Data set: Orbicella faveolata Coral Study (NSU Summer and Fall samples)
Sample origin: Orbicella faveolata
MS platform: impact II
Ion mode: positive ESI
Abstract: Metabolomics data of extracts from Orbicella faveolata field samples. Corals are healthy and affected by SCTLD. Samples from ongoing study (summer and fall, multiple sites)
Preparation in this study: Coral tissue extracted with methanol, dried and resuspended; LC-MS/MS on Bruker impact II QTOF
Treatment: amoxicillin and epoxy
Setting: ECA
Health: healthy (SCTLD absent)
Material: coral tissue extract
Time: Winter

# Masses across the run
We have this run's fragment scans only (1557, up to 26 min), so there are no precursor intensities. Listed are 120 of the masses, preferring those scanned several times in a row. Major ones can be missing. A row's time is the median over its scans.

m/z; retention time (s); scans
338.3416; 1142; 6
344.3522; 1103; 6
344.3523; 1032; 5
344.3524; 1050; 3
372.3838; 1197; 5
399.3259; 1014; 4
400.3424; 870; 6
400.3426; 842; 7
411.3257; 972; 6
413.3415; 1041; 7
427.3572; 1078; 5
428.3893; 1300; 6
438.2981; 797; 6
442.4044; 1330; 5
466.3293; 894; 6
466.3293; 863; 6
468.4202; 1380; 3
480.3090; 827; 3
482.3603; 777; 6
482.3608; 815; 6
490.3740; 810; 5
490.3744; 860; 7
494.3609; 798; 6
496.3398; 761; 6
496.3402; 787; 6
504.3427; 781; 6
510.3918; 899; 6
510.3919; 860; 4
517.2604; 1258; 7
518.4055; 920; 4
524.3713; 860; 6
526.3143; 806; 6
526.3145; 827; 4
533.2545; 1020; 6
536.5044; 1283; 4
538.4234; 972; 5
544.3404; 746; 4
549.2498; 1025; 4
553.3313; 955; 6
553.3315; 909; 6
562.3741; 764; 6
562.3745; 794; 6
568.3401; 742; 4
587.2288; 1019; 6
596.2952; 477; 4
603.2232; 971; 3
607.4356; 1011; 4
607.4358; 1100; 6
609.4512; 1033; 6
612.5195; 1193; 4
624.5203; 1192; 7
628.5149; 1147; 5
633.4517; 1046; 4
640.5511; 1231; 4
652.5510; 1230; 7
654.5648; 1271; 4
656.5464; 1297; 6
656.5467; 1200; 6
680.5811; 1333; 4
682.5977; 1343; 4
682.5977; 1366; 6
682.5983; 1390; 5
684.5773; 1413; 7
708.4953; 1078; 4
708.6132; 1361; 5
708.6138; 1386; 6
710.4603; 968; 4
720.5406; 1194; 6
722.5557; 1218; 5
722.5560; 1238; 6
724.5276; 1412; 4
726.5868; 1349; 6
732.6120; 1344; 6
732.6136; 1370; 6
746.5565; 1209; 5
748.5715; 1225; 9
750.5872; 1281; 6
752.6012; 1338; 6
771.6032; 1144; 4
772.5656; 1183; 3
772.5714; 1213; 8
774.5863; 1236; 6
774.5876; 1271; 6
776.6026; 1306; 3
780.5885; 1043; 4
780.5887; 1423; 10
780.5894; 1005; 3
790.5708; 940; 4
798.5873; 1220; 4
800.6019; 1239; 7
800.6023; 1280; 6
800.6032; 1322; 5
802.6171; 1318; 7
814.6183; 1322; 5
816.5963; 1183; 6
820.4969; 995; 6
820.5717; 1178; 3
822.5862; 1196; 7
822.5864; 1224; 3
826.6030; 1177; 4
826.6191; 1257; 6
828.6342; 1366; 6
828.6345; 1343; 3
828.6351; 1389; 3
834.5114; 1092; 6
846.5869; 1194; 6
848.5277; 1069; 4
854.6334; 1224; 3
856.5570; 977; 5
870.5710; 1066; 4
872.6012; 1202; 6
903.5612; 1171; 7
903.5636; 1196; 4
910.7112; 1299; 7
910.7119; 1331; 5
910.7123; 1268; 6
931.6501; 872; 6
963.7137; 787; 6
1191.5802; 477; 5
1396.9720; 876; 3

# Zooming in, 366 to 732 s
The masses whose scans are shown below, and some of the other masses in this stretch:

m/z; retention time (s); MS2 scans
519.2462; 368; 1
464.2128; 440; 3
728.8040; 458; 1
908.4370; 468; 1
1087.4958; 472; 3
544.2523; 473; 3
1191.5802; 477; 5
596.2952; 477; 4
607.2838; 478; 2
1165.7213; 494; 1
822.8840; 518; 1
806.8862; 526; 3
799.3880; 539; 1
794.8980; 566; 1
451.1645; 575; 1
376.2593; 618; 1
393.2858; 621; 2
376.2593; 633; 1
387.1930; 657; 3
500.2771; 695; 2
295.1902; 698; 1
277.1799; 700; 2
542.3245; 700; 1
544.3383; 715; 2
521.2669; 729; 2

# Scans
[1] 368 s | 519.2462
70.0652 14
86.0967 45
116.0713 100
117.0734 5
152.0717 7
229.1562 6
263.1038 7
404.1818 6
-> By mass alone: 116.0713 C5H10NO2+, 86.0967 C5H12N+, 70.0652 C4H8N+.

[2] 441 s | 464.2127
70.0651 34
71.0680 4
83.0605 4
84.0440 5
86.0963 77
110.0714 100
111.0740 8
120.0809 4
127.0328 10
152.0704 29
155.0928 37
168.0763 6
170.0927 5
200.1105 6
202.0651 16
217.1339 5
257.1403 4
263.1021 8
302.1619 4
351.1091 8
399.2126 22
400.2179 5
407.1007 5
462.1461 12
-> By mass alone: 168.0763 C7H10N3O2+, 155.0928 C6H11N4O+, 110.0714 C5H8N3+, 86.0963 C5H12N+, 70.0651 C4H8N+.

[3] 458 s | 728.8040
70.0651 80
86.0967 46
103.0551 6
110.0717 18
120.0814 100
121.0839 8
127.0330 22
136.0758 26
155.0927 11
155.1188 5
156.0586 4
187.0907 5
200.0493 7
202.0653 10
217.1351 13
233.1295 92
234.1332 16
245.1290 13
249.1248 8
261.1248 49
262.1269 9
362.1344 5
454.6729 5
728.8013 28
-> By mass alone: 155.0927 C6H11N4O+, 136.0758 C8H10NO+, 120.0814 C8H10N+, 103.0551 C8H7+, 86.0967 C5H12N+, 70.0651 C4H8N+.

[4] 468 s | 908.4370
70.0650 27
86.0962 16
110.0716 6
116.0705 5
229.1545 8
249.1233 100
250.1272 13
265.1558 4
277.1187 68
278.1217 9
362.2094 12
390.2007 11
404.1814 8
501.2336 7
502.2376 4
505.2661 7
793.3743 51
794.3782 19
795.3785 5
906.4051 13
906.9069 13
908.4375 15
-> By mass alone: 116.0705 C5H10NO2+, 86.0962 C5H12N+, 70.0650 C4H8N+.

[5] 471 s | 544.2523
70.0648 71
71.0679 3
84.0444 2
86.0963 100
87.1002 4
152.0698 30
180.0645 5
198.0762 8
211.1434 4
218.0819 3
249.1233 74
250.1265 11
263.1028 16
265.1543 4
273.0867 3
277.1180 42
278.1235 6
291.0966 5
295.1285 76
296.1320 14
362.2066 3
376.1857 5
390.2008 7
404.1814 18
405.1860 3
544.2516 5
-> By mass alone: 86.0963 C5H12N+, 70.0648 C4H8N+.

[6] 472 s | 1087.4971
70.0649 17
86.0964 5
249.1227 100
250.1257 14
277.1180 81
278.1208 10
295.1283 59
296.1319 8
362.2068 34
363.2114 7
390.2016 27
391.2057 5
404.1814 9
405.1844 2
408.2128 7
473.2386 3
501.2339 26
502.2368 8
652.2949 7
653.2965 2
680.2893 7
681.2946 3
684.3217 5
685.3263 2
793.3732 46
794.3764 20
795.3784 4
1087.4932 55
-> By mass alone: 86.0964 C5H12N+, 70.0649 C4H8N+.

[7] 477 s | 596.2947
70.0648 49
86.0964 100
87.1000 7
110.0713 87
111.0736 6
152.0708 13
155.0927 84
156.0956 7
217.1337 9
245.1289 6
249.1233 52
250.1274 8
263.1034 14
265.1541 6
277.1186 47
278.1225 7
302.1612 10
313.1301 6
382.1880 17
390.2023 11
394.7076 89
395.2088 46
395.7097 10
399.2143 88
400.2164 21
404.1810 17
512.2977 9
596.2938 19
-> By mass alone: 155.0927 C6H11N4O+, 152.0708 C8H10NO2+, 110.0713 C5H8N3+, 86.0964 C5H12N+, 70.0648 C4H8N+.

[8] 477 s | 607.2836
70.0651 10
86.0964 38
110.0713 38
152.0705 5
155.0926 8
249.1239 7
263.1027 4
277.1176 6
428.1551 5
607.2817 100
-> Tentative formulas, best first: C25H43N4O13+ 0.11. By mass alone: 155.0926 C6H11N4O+, 110.0713 C5H8N3+, 86.0964 C5H12N+, 70.0651 C4H8N+.

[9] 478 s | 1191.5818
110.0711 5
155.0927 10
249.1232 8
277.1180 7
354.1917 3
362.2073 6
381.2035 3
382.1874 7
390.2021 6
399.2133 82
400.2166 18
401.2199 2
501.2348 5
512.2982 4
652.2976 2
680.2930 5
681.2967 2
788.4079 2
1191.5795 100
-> Ion formula probably C60H79N12O14+.
Assigned peaks: m/z 110.0711 C5H8N3+; m/z 155.0927 C6H11N4O+; m/z 249.1232 C13H17N2O3+; m/z 277.1180 C14H17N2O4+; m/z 1191.5795 precursor

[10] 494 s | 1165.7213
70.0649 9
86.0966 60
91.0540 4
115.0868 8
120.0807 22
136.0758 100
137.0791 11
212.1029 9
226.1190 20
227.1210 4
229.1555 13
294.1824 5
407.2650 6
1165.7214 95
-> By mass alone: 120.0807 C8H10N+, 115.0868 C5H11N2O+, 86.0966 C5H12N+, 70.0649 C4H8N+.

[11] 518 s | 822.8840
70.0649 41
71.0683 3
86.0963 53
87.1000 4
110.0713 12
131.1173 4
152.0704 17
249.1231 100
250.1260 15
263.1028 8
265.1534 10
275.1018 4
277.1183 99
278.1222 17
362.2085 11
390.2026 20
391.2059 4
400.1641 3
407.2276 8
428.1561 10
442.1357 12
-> By mass alone: 110.0713 C5H8N3+, 86.0963 C5H12N+, 70.0649 C4H8N+.

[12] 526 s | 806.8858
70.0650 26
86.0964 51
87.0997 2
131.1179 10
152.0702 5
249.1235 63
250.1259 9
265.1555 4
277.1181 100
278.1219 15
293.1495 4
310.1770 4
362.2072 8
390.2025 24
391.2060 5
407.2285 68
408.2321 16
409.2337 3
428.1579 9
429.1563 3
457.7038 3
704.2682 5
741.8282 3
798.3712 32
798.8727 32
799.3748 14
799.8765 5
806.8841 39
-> By mass alone: 86.0964 C5H12N+, 70.0650 C4H8N+.

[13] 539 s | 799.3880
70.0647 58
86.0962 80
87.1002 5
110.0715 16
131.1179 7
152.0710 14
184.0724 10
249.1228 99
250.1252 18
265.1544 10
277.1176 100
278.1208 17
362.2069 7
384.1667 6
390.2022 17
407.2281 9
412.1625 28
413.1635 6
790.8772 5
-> By mass alone: 152.0710 C8H10NO2+, 86.0962 C5H12N+, 70.0647 C4H8N+.

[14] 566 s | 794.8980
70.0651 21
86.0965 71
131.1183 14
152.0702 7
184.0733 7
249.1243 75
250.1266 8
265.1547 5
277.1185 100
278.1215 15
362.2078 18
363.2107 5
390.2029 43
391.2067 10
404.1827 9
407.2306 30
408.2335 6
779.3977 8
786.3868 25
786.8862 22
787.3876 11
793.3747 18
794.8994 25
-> By mass alone: 131.1183 C6H15N2O+, 86.0965 C5H12N+, 70.0651 C4H8N+.

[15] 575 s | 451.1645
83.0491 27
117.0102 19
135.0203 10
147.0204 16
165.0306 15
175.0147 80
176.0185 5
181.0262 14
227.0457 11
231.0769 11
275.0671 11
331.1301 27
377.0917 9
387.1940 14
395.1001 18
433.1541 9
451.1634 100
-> Ion formula probably C19H33O8P2+.
Assigned peaks: m/z 83.0491 C5H7O+; m/z 135.0203 C4H8O3P+; m/z 147.0204 C5H8O3P+; m/z 165.0306 C5H10O4P+; m/z 175.0147 C6H8O4P+; m/z 181.0262 C5H10O5P+; m/z 377.0917 C15H23O7P2+ loss of C4H10O; m/z 433.1541 C19H31O7P2+ loss of H2O; m/z 451.1634 precursor

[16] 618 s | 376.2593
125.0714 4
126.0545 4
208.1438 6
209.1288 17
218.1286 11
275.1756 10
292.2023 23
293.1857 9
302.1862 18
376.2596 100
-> [M+H]+ of C21H33N3O3, probably CC(C)(C)C(=O)Nc1cc(NC(=O)C(C)(C)C)cc(NC(=O)C(C)(C)C)c1. Likely class: Benzene and substituted derivatives.
Assigned peaks: m/z 125.0714 C6H9N2O+; m/z 126.0545 C6H8NO2+; m/z 208.1438 C11H18N3O+; m/z 209.1288 C11H17N2O2+; m/z 218.1286 C12H16N3O+; m/z 275.1756 C16H23N2O2+; m/z 292.2023 C16H26N3O2+ loss of C5H8O; m/z 293.1857 C16H25N2O3+ loss of C5H9N; m/z 302.1862 C17H24N3O2+ loss of C4H10O; m/z 376.2596 precursor
Ranked candidates for C21H33N3O3 [M+H]+: CC(C)(C)C(=O)Nc1cc(NC(=O)C(C)(C)C)cc(NC(=O)C(C)(C)C)c1 (70%); not listed (30%)

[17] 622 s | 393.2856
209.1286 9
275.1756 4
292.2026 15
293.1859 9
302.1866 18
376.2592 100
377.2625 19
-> Comes out with scan 16, and together they fit one molecule, C21H33N3O3, as [M+H]+ there and [M+NH4]+ here. [M+NH4]+ of C21H33N3O3; best candidate, uncertain: CC(C)(C)C(=O)Nc1cc(NC(=O)C(C)(C)C)cc(NC(=O)C(C)(C)C)c1.
Assigned peaks: m/z 209.1286 C11H17N2O2+; m/z 292.2026 C16H26N3O2+; m/z 293.1859 C16H25N2O3+; m/z 302.1866 C19H26O3+•; m/z 376.2592 C21H34N3O3+ loss of NH3
Ranked candidates for C21H33N3O3 [M+NH4]+: CC(C)(C)C(=O)Nc1cc(NC(=O)C(C)(C)C)cc(NC(=O)C(C)(C)C)c1 (67%); N-[3,5-bis(2-methylbutanoylamino)phenyl]-2-methylbutanamide, CCC(C)C(=O)Nc1cc(NC(=O)C(C)CC)cc(NC(=O)C(C)CC)c1 (5%); not listed (28%)

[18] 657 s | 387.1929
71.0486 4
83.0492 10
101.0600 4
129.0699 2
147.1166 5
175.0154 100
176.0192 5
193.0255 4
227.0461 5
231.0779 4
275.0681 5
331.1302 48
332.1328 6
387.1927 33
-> Ion formula probably C21H27N2O5+.

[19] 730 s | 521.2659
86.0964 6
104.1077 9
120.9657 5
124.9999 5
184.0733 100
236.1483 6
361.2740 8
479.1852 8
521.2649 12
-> By mass alone: 104.1077 C5H14NO+, 86.0964 C5H12N+.

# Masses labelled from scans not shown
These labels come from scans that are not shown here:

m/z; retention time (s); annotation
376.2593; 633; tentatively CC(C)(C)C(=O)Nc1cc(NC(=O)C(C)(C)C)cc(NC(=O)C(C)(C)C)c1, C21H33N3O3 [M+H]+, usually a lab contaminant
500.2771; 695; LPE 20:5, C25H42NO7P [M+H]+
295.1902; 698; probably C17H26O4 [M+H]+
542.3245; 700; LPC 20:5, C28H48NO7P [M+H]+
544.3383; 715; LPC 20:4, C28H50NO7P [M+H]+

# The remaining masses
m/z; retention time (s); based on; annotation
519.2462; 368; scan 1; unassigned
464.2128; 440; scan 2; unassigned
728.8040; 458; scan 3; unassigned
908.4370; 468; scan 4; unassigned
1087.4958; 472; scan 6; unassigned
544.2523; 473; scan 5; unassigned
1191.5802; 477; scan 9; tentatively C60H79N12O14+
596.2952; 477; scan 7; unassigned
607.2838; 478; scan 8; unassigned
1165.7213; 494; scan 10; unassigned
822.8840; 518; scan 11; unassigned
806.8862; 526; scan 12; unassigned
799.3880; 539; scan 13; unassigned
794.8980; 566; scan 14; unassigned
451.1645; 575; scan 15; tentatively C19H33O8P2+
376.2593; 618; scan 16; likely CC(C)(C)C(=O)Nc1cc(NC(=O)C(C)(C)C)cc(NC(=O)C(C)(C)C)c1, C21H33N3O3 [M+H]+, usually a lab contaminant
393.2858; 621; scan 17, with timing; probably [M+NH4]+ of the molecule that gives 376.2593 (C21H33N3O3), usually a lab contaminant
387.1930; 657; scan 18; tentatively C21H27N2O5+
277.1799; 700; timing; probably [M+H-H2O]+ of the molecule that gives 295.1902 (C17H26O4)
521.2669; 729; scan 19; unassigned

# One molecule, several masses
- At 618 s, 2 masses probably come from one molecule, likely CC(C)(C)C(=O)Nc1cc(NC(=O)C(C)(C)C)cc(NC(=O)C(C)(C)C)c1 (C21H33N3O3), usually a lab contaminant: 376.2593 [M+H]+ and 393.2858 [M+NH4]+.
- At 698 s, 2 masses probably come from one molecule, C17H26O4: 295.1902 [M+H]+ and 277.1799 [M+H-H2O]+.